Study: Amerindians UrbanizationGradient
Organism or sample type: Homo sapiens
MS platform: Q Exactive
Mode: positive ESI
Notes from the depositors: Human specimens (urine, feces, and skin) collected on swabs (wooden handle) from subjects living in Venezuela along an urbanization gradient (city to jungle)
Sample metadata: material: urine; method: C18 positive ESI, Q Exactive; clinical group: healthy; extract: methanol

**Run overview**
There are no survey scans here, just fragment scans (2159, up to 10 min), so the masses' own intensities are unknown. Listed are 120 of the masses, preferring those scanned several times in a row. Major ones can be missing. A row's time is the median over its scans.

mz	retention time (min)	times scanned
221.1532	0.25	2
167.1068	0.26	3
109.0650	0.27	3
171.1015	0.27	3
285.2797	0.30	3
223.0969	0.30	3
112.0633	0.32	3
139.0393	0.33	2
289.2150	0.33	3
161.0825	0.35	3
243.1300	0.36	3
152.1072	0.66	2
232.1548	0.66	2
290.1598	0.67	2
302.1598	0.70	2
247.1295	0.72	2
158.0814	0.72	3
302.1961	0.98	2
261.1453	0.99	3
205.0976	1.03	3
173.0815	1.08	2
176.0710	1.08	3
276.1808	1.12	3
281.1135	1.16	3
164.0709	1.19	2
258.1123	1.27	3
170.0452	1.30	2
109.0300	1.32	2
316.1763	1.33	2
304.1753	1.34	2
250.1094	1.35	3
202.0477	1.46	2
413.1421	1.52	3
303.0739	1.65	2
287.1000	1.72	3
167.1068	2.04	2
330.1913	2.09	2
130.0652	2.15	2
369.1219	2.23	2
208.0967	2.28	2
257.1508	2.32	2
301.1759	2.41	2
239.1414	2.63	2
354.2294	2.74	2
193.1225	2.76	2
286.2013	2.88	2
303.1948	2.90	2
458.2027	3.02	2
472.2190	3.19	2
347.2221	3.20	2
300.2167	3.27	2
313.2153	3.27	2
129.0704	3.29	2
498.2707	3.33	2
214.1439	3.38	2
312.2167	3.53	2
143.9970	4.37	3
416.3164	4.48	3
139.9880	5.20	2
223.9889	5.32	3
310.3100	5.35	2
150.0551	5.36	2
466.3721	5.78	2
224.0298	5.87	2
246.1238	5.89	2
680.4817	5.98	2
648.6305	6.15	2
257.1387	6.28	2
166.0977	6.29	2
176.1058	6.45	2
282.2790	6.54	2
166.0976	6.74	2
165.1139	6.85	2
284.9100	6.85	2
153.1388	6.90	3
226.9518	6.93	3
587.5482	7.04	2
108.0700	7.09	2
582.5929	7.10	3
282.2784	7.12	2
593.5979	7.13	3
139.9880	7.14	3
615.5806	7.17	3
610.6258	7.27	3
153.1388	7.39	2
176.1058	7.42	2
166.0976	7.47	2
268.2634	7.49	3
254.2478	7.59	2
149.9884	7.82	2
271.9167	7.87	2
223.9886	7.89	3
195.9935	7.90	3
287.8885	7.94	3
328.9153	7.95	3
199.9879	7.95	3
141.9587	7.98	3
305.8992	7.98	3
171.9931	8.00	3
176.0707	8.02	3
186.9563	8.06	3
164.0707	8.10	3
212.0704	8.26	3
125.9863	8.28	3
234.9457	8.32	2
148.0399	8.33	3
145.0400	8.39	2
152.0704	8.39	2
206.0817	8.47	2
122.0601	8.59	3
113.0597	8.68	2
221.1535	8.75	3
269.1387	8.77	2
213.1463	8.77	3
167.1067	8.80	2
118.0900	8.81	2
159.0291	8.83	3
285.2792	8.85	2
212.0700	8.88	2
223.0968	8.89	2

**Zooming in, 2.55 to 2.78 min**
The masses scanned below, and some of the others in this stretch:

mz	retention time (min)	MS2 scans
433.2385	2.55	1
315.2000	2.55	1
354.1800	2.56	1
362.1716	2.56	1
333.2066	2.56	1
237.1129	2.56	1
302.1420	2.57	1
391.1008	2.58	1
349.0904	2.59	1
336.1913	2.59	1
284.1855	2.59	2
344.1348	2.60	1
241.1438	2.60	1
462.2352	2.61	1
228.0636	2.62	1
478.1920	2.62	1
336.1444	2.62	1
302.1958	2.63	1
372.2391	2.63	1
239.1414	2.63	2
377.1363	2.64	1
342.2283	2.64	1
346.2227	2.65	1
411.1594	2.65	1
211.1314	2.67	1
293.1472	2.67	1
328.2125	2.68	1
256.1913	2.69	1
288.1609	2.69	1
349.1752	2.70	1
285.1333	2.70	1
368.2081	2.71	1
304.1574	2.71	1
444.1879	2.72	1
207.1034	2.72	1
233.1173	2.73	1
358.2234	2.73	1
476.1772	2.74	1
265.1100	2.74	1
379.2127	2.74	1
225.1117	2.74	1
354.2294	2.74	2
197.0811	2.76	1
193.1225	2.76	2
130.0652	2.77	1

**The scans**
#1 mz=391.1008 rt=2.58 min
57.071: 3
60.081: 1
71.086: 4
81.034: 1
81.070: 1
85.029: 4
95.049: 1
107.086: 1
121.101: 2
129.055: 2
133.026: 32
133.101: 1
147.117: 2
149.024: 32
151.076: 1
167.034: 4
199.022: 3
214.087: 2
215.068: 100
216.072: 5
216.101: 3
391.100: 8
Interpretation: Likely formula C17H20O9 ([M+Na]+, ion C17H20NaO9+). Likely class: Organooxygen compounds.
Fragment ions: m/z 391.100 C17H20NaO9+ precursor; m/z 215.068 C11H12NaO3+ (C6H8O6 lost); m/z 149.024 C8H5O3+; m/z 133.026 C6H6NaO2+; m/z 85.029 C4H5O2+; m/z 71.086 C5H11+

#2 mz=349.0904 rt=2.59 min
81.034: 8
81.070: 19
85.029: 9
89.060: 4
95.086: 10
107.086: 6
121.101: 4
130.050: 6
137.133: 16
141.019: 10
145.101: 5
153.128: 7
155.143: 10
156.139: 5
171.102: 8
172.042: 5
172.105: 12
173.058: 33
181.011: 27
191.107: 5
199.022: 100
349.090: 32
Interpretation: Ion formula probably C15H18NaO8+. This ion alone may not settle the call.
Fragment ions: m/z 349.090 C15H18NaO8+ precursor; m/z 199.022 C6H8NaO6+ (C9H10O2 lost); m/z 191.107 C12H15O2+ (C3H3NaO6 lost); m/z 181.011 C6H6NaO5+ (C9H12O3 lost); m/z 173.058 C9H10NaO2+ (C6H8O6 lost); m/z 171.102 C9H15O3+ (C6H3NaO5 lost); m/z 145.101 C11H13+; m/z 141.019 C6H5O4+; m/z 121.101 C9H13+; m/z 107.086 C8H11+; m/z 95.086 C7H11+; m/z 89.060 C4H9O2+; m/z 85.029 C4H5O2+; m/z 81.070 C6H9+; m/z 81.034 C5H5O+

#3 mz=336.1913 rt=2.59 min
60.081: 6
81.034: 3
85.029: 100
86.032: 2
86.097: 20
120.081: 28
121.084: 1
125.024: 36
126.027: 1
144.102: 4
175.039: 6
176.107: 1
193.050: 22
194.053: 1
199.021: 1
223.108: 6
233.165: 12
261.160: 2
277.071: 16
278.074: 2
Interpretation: Tentatively Leu-Phe-Gly, CC(C)CC(N)C(=O)NC(Cc1ccccc1)C(=O)NCC(=O)O or a related isomer (C17H25N3O4, [M+H]+). Likely class: Polypeptides. A better scan would help confirm this.
Structure candidates for C17H25N3O4 [M+H]+, most likely first: 0.31 Leu-Phe-Gly, CC(C)CC(N)C(=O)NC(Cc1ccccc1)C(=O)NCC(=O)O; 0.05 Ile-Phe-Gly, CCC(C)C(N)C(=O)NC(Cc1ccccc1)C(=O)NCC(=O)O; 0.64 something else
Fragment ions: m/z 233.165 C14H21N2O+ (C3H5NO3 lost); m/z 223.108 C11H15N2O3+ (C6H11NO lost); m/z 193.050 C10H9O4+ (C7H17N3 lost); m/z 175.039 C10H7O3+ (C7H19N3O lost); m/z 125.024 C6H5O3+; m/z 120.081 C8H10N+; m/z 86.097 C5H12N+; m/z 85.029 C4H5O2+; m/z 60.081 C3H10N+

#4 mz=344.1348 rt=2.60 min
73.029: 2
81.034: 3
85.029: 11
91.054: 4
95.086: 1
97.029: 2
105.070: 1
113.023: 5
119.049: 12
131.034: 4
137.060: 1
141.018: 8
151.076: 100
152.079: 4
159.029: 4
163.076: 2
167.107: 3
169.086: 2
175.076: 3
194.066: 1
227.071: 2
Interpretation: Likely formula C15H18O8 ([M+NH4]+, ion C15H22NO8+). Likely class: Organooxygen compounds.
Structure candidates for C15H18O8 [M+NH4]+, most likely first: 0.32 4-vinylguaiacol glucuronide, C=Cc1ccc(OC2OC(C(=O)O)C(O)C(O)C2O)c(OC)c1; 0.68 something else
Fragment ions: m/z 159.029 C6H7O5+ (C9H15NO3 lost); m/z 151.076 C9H11O2+ (C6H11NO6 lost); m/z 141.018 C6H5O4+; m/z 131.034 C5H7O4+; m/z 119.049 C8H7O+; m/z 113.023 C5H5O3+; m/z 85.029 C4H5O2+

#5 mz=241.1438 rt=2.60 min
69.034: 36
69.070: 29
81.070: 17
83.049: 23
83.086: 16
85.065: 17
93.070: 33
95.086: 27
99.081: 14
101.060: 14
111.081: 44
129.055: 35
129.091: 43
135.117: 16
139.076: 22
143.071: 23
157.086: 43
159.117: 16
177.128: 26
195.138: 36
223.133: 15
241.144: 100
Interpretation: Likely formula C13H20O4 ([M+H]+, ion C13H21O4+).
Fragment ions: m/z 241.144 C13H21O4+ precursor; m/z 223.133 C13H19O3+ (H2O lost); m/z 195.138 C12H19O2+ (CH2O2 lost); m/z 177.128 C12H17O+ (CH2O2 + H2O lost); m/z 159.117 C12H15+; m/z 157.086 C8H13O3+ (C5H8O lost); m/z 143.071 C7H11O3+ (C6H10O lost); m/z 139.076 C8H11O2+ (C5H10O2 lost); m/z 135.117 C10H15+ (C3H6O4 lost); m/z 129.091 C7H13O2+ (C6H8O2 lost); m/z 129.055 C6H9O3+ (C7H12O lost); m/z 111.081 C7H11O+ (C6H10O3 lost); m/z 101.060 C5H9O2+ (C8H12O2 lost); m/z 99.081 C6H11O+ (C7H10O3 lost); m/z 95.086 C7H11+ (C6H10O4 lost); m/z 93.070 C7H9+ (C6H12O4 lost); m/z 85.065 C5H9O+ (C8H12O3 lost); m/z 83.086 C6H11+ (C7H10O4 lost); m/z 83.049 C5H7O+ (C8H14O3 lost); m/z 81.070 C6H9+ (C7H12O4 lost); m/z 69.070 C5H9+ (C8H12O4 lost); m/z 69.034 C4H5O+ (C9H16O3 lost)

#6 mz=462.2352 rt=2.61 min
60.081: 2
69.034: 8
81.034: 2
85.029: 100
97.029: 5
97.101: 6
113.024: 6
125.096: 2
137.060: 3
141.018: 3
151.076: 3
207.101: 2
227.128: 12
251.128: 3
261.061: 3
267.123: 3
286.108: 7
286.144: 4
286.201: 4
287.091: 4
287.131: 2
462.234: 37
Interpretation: The ion is C21H36NO10+. Likely class: Fatty Acyls.
Fragment ions: m/z 462.234 C21H36NO10+ precursor; m/z 227.128 C12H19O4+; m/z 113.024 C5H5O3+; m/z 97.101 C7H13+; m/z 97.029 C5H5O2+; m/z 85.029 C4H5O2+; m/z 69.034 C4H5O+

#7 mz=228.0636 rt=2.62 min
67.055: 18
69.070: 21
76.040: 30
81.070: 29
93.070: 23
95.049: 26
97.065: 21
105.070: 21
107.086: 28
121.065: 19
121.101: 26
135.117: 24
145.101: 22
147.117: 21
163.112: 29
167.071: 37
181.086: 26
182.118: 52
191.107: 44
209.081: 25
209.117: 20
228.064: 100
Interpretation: Ion formula probably C11H11NNaO3+. This ion alone may not settle the call.

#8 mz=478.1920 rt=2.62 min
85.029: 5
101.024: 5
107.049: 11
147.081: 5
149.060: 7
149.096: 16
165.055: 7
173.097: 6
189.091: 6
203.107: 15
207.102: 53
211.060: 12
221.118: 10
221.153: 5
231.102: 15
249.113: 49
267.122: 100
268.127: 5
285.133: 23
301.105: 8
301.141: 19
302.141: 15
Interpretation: Likely formula C20H28O12 ([M+NH4]+, ion C20H32NO12+).
Fragment ions: m/z 302.141 C17H20NO4+; m/z 285.133 C14H21O6+ (C6H11NO6 lost); m/z 267.122 C14H19O5+; m/z 249.113 C14H17O4+; m/z 231.102 C14H15O3+; m/z 221.153 C14H21O2+; m/z 221.118 C13H17O3+; m/z 211.060 C10H11O5+; m/z 207.102 C12H15O3+; m/z 203.107 C13H15O2+; m/z 189.091 C12H13O2+; m/z 173.097 C12H13O+; m/z 165.055 C9H9O3+; m/z 149.096 C10H13O+; m/z 149.060 C9H9O2+; m/z 147.081 C10H11O+; m/z 107.049 C7H7O+; m/z 101.024 C4H5O3+; m/z 85.029 C4H5O2+

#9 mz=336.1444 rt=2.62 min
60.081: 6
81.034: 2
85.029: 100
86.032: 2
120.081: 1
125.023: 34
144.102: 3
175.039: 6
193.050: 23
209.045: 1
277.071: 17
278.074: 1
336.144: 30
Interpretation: The ion is C17H22NO6+.
Fragment ions: m/z 336.144 C17H22NO6+ precursor; m/z 277.071 C14H13O6+ (C3H9N lost); m/z 193.050 C10H9O4+ (C7H13NO2 lost); m/z 175.039 C10H7O3+ (C7H15NO3 lost); m/z 125.023 C6H5O3+; m/z 85.029 C4H5O2+; m/z 60.081 C3H10N+

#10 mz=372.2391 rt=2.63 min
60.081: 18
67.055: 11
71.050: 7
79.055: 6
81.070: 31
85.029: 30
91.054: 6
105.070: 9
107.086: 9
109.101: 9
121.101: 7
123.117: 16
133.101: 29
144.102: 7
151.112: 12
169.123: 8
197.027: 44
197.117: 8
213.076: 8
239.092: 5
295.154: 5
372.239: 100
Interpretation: Fragments are those of a acylcarnitine. Mass fits CAR 12:2;O2, C19H33NO6, as [M+H]+.
Fragment ions: m/z 372.239 C19H34NO6+ precursor; m/z 295.154 C16H23O5+; m/z 213.076 C10H13O5+ (C9H21NO lost); m/z 197.117 C11H17O3+ (C8H17NO3 lost); m/z 169.123 C10H17O2+; m/z 151.112 C10H15O+; m/z 144.102 C7H14NO2+; m/z 133.101 C10H13+; m/z 123.117 C9H15+; m/z 121.101 C9H13+; m/z 109.101 C8H13+; m/z 107.086 C8H11+; m/z 105.070 C8H9+; m/z 91.054 C7H7+; m/z 85.029 C4H5O2+; m/z 81.070 C6H9+; m/z 79.055 C6H7+; m/z 71.050 C4H7O+; m/z 67.055 C5H7+; m/z 60.081 C3H10N+

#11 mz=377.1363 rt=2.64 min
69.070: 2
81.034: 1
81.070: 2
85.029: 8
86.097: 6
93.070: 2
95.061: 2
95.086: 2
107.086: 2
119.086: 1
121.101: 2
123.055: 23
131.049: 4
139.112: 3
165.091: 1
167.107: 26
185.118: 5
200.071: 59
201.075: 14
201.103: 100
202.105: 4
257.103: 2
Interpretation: Fragments with one fitting formula: 86.097 C5H12N+, 85.029 C4H5O2+.

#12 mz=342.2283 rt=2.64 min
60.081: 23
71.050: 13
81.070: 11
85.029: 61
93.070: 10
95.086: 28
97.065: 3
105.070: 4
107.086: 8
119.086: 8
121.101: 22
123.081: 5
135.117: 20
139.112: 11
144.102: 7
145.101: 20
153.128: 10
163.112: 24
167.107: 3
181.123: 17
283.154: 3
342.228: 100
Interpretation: Level 3: CAR 11:2;O | C18H31NO5 | [M+H]+. Only the carbons, unsaturation and extra oxygens of the chain are known.
Fragment ions: m/z 342.228 C18H32NO5+ precursor; m/z 283.154 C15H23O5+ (C3H9N lost); m/z 181.123 C11H17O2+ (C7H15NO3 lost); m/z 167.107 C10H15O2+ (C8H17NO3 lost); m/z 163.112 C11H15O+ (C7H17NO4 lost); m/z 153.128 C10H17O+ (C8H15NO4 lost); m/z 145.101 C11H13+; m/z 144.102 C7H14NO2+ (C11H18O3 lost); m/z 139.112 C9H15O+; m/z 135.117 C10H15+; m/z 123.081 C8H11O+; m/z 121.101 C9H13+; m/z 119.086 C9H11+; m/z 107.086 C8H11+; m/z 105.070 C8H9+; m/z 97.065 C6H9O+; m/z 95.086 C7H11+; m/z 93.070 C7H9+; m/z 85.029 C4H5O2+; m/z 81.070 C6H9+; m/z 71.050 C4H7O+; m/z 60.081 C3H10N+

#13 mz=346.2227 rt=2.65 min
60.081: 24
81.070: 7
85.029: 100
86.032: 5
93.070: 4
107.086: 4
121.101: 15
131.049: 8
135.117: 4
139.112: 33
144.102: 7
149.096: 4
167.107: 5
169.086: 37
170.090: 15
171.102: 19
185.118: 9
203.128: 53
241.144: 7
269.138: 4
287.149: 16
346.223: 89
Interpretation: CAR 10:1;O2, C17H31NO6, [M+H]+; acylcarnitine by its class-specific fragments. The places of the oxygens and of any double bond are not determined.
Fragment ions: m/z 346.223 C17H32NO6+ precursor; m/z 287.149 C14H23O6+ (C3H9N lost); m/z 241.144 C13H21O4+ (C4H11NO2 lost); m/z 203.128 C10H19O4+ (C7H13NO2 lost); m/z 185.118 C10H17O3+ (C7H15NO3 lost); m/z 171.102 C9H15O3+ (C8H17NO3 lost); m/z 169.086 C9H13O3+ (C8H19NO3 lost); m/z 167.107 C10H15O2+ (C7H17NO4 lost); m/z 149.096 C10H13O+; m/z 144.102 C7H14NO2+; m/z 139.112 C9H15O+; m/z 131.049 C9H7O+; m/z 121.101 C9H13+; m/z 107.086 C8H11+; m/z 93.070 C7H9+; m/z 85.029 C4H5O2+; m/z 81.070 C6H9+; m/z 60.081 C3H10N+

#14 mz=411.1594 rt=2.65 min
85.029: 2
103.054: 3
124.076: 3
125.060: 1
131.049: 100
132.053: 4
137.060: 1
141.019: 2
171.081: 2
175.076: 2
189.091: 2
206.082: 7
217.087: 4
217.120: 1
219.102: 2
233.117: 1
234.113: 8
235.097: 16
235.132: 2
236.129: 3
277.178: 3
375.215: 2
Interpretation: Formula candidates: C19H27N2O6S+, score 0.14.

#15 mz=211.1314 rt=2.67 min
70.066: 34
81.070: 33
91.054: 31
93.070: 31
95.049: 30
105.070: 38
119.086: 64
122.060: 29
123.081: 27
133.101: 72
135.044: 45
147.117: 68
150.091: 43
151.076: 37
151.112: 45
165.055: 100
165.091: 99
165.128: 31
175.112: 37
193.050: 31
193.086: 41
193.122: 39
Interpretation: Neutral losses: H2O to 193.122. Fragments with one fitting formula: 165.128 C11H17O+, 151.112 C10H15O+, 147.117 C11H15+, 133.101 C10H13+, 119.086 C9H11+, 105.070 C8H9+, 93.070 C7H9+, 91.054 C7H7+, 81.070 C6H9+. Often a marker: 91.054 (benzyl or tropylium); isomers are possible.

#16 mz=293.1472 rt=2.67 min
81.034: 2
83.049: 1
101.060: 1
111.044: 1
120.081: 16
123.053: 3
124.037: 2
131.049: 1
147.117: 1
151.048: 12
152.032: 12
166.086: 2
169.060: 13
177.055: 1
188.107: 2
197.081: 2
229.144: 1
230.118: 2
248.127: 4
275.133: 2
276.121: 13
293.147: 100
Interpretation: Tentatively the lipid FA 8:1 amide of glutamine (C13H22N2O4, [M+Na]+).
Fragment ions: m/z 293.147 C13H22N2NaO4+ precursor; m/z 276.121 C13H19NNaO4+ (NH3 lost); m/z 248.127 C12H19NNaO3+ (CH3NO lost); m/z 229.144 C12H21O4+ (CHN2Na lost); m/z 197.081 C10H13O4+ (C3H9N2Na lost); m/z 188.107 C12H14NO+; m/z 177.055 C10H9O3+; m/z 166.086 C9H12NO2+ (C4H10NNaO2 lost); m/z 152.032 C5H7NNaO3+ (C8H15NO lost); m/z 151.048 C5H8N2NaO2+ (C8H14O2 lost); m/z 147.117 C11H15+ (C2H7N2NaO4 lost); m/z 131.049 C9H7O+; m/z 124.037 C4H7NNaO2+ (C9H15NO2 lost); m/z 123.053 C4H8N2NaO+ (C9H14O3 lost); m/z 120.081 C8H10N+ (C5H12NNaO4 lost); m/z 111.044 C6H7O2+ (C7H15N2NaO2 lost); m/z 101.060 C5H9O2+ (C8H13N2NaO2 lost); m/z 83.049 C5H7O+; m/z 81.034 C5H5O+

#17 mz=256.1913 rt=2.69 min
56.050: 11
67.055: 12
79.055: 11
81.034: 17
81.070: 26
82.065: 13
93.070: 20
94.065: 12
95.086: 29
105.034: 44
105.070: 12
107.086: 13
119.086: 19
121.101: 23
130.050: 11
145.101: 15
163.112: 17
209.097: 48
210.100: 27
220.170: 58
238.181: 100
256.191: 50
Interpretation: The ion is C14H26NO3+.
Fragment ions: m/z 256.191 C14H26NO3+ precursor; m/z 238.181 C14H24NO2+ (H2O lost); m/z 220.170 C14H22NO+ (2 H2O lost); m/z 163.112 C11H15O+; m/z 145.101 C11H13+; m/z 130.050 C5H8NO3+ (C9H18 lost); m/z 121.101 C9H13+ (C5H13NO3 lost); m/z 119.086 C9H11+; m/z 107.086 C8H11+ (C6H15NO3 lost); m/z 105.070 C8H9+; m/z 105.034 C7H5O+; m/z 95.086 C7H11+ (C7H15NO3 lost); m/z 94.065 C6H8N+ (C8H18O3 lost); m/z 93.070 C7H9+ (C7H17NO3 lost); m/z 82.065 C5H8N+ (C9H18O3 lost); m/z 81.070 C6H9+ (C8H17NO3 lost); m/z 81.034 C5H5O+ (C9H21NO2 lost); m/z 79.055 C6H7+ (C8H19NO3 lost); m/z 67.055 C5H7+ (C9H19NO3 lost); m/z 56.050 C3H6N+

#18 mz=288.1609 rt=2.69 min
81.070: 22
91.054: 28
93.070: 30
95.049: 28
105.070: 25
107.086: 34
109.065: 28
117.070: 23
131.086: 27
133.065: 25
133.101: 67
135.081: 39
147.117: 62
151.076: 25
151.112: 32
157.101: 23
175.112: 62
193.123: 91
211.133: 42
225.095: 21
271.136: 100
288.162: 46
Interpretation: Fragments with one fitting formula: 157.101 C12H13+, 147.117 C11H15+, 133.101 C10H13+, 131.086 C10H11+, 117.070 C9H9+, 107.086 C8H11+, 105.070 C8H9+, 95.049 C6H7O+, 93.070 C7H9+, 91.054 C7H7+, 81.070 C6H9+. Often a marker: 91.054 (benzyl or tropylium); isomers are possible.

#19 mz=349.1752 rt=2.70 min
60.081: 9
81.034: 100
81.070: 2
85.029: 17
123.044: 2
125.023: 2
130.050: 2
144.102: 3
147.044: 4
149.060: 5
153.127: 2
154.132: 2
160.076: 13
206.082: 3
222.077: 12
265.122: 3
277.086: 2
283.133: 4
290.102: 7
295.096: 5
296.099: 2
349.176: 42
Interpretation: Likely formula C18H24N2O5 ([M+H]+, ion C18H25N2O5+).
Fragment ions: m/z 349.176 C18H25N2O5+ precursor; m/z 290.102 C15H16NO5+ (C3H9N lost); m/z 222.077 C11H12NO4+ (C7H13NO lost); m/z 160.076 C10H10NO+ (C8H15NO4 lost); m/z 149.060 C9H9O2+; m/z 85.029 C4H5O2+; m/z 81.034 C5H5O+; m/z 60.081 C3H10N+

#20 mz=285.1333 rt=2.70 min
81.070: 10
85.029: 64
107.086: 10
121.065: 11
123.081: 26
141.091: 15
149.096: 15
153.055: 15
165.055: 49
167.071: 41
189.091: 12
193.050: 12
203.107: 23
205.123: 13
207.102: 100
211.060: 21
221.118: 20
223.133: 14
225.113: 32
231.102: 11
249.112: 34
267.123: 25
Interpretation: Likely formula C14H20O6 ([M+H]+, ion C14H21O6+).
Structure candidates for C14H20O6 [M+H]+, most likely first: 0.21 Cc1c(CCCC(C)O)oc(CCC(=O)O)c1C(=O)O; 0.79 something else
Fragment ions: m/z 267.123 C14H19O5+ (H2O lost); m/z 249.112 C14H17O4+ (2 H2O lost); m/z 231.102 C14H15O3+ (3 H2O lost); m/z 225.113 C12H17O4+ (C2H4O2 lost); m/z 223.133 C13H19O3+ (CH2O3 lost); m/z 221.118 C13H17O3+ (CH2O2 + H2O lost); m/z 211.060 C10H11O5+ (C4H10O lost); m/z 207.102 C12H15O3+ (C2H6O3 lost); m/z 205.123 C13H17O2+ (CH4O4 lost); m/z 203.107 C13H15O2+; m/z 189.091 C12H13O2+; m/z 167.071 C9H11O3+ (C5H10O3 lost); m/z 165.055 C9H9O3+ (C5H12O3 lost); m/z 153.055 C8H9O3+ (C6H12O3 lost); m/z 149.096 C10H13O+ (C4H8O5 lost); m/z 141.091 C8H13O2+ (C6H8O4 lost); m/z 123.081 C8H11O+ (C6H10O5 lost); m/z 121.065 C8H9O+ (C6H12O5 lost); m/z 107.086 C8H11+ (C6H10O6 lost); m/z 85.029 C4H5O2+; m/z 81.070 C6H9+

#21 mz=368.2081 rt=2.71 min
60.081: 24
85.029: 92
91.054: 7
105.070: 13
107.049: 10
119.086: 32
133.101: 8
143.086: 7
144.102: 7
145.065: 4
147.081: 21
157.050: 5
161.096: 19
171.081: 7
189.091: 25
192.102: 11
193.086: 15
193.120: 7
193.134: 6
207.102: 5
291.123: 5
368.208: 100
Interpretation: Tentatively the lipid CAR 12:4;O2 (C19H29NO6, [M+H]+).
Fragment ions: m/z 368.208 C19H30NO6+ precursor; m/z 291.123 C16H19O5+; m/z 207.102 C12H15O3+ (C7H15NO3 lost); m/z 193.086 C11H13O3+ (C8H17NO3 lost); m/z 192.102 C11H14NO2+ (C8H16O4 lost); m/z 189.091 C12H13O2+ (C7H17NO4 lost); m/z 171.081 C12H11O+; m/z 161.096 C11H13O+; m/z 157.050 C7H9O4+; m/z 147.081 C10H11O+; m/z 145.065 C10H9O+; m/z 144.102 C7H14NO2+; m/z 143.086 C11H11+; m/z 133.101 C10H13+; m/z 119.086 C9H11+; m/z 107.049 C7H7O+; m/z 105.070 C8H9+; m/z 91.054 C7H7+; m/z 85.029 C4H5O2+; m/z 60.081 C3H10N+

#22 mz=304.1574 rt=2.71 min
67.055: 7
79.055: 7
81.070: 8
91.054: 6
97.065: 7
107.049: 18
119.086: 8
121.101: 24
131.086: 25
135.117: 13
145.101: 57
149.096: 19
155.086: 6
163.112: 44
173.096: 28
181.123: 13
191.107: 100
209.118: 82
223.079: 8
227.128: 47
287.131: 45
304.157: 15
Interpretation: The ion is C14H26NO4S+. A better scan would help confirm this.
Fragment ions: m/z 304.157 C14H26NO4S+ precursor; m/z 287.131 C14H23O4S+ (NH3 lost); m/z 227.128 C12H19O4+ (C2H7NS lost); m/z 223.079 C12H15O2S+; m/z 209.118 C12H17O3+; m/z 191.107 C12H15O2+; m/z 181.123 C11H17O2+ (C3H9NO2S lost); m/z 173.096 C12H13O+; m/z 163.112 C11H15O+; m/z 155.086 C12H11+; m/z 149.096 C10H13O+; m/z 145.101 C11H13+; m/z 135.117 C10H15+ (C4H11NO4S lost); m/z 131.086 C10H11+; m/z 121.101 C9H13+ (C5H13NO4S lost); m/z 119.086 C9H11+; m/z 107.049 C7H7O+; m/z 97.065 C6H9O+; m/z 91.054 C7H7+; m/z 81.070 C6H9+; m/z 79.055 C6H7+; m/z 67.055 C5H7+

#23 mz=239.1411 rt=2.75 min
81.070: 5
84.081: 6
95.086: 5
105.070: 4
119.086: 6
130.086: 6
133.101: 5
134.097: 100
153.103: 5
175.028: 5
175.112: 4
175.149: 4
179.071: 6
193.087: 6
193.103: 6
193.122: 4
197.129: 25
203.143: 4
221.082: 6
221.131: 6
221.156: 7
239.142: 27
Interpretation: Fragments with one fitting formula: 134.097 C9H12N+, 119.086 C9H11+, 95.086 C7H11+, 84.081 C5H10N+, 81.070 C6H9+.

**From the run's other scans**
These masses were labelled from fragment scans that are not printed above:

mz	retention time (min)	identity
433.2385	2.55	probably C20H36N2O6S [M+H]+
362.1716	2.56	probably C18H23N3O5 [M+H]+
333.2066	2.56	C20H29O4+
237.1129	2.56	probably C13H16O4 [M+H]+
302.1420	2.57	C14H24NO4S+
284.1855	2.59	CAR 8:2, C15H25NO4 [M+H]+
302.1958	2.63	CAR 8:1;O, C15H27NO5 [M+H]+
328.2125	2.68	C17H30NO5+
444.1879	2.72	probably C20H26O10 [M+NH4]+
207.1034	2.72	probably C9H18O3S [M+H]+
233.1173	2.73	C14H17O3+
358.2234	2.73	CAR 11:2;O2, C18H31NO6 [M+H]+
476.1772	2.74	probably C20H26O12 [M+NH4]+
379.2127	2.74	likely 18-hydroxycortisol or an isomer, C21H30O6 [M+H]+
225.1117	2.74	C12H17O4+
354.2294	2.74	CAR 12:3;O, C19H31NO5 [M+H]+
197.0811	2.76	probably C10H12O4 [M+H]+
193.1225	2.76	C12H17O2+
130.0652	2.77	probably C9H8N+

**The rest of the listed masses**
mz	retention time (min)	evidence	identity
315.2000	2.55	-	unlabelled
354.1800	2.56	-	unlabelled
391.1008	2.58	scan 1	probably C17H20O9 [M+Na]+
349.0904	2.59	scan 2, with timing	probably [M+Na]+ of the molecule that gives 344.1348 (C15H18O8)
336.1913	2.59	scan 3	tentatively Leu-Phe-Gly or an isomer, C17H25N3O4 [M+H]+
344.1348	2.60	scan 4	probably C15H18O8 [M+NH4]+
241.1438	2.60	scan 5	probably C13H20O4 [M+H]+
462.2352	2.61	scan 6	C21H36NO10+
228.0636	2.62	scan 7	tentatively C11H11NNaO3+
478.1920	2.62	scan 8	probably C20H28O12 [M+NH4]+
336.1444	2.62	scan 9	C17H22NO6+
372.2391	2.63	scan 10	CAR 12:2;O2, C19H33NO6 [M+H]+
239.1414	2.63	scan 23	unlabelled
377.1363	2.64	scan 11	unlabelled
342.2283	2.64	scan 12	CAR 11:2;O, C18H31NO5 [M+H]+
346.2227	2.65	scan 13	CAR 10:1;O2, C17H31NO6 [M+H]+
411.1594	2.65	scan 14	unlabelled
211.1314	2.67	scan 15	unlabelled
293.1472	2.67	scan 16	tentatively FA 8:1 amide of glutamine, C13H22N2O4 [M+Na]+
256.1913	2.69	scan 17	C14H26NO3+
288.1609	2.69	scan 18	unlabelled
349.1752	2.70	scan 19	probably C18H24N2O5 [M+H]+
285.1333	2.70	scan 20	probably C14H20O6 [M+H]+
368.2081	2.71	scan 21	tentatively CAR 12:4;O2, C19H29NO6 [M+H]+
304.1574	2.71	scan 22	probably C14H26NO4S+
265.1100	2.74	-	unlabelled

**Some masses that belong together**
- At 2.60 min, 2 masses probably come from one molecule, C15H18O8: 344.1348 [M+NH4]+ and 349.0904 [M+Na]+.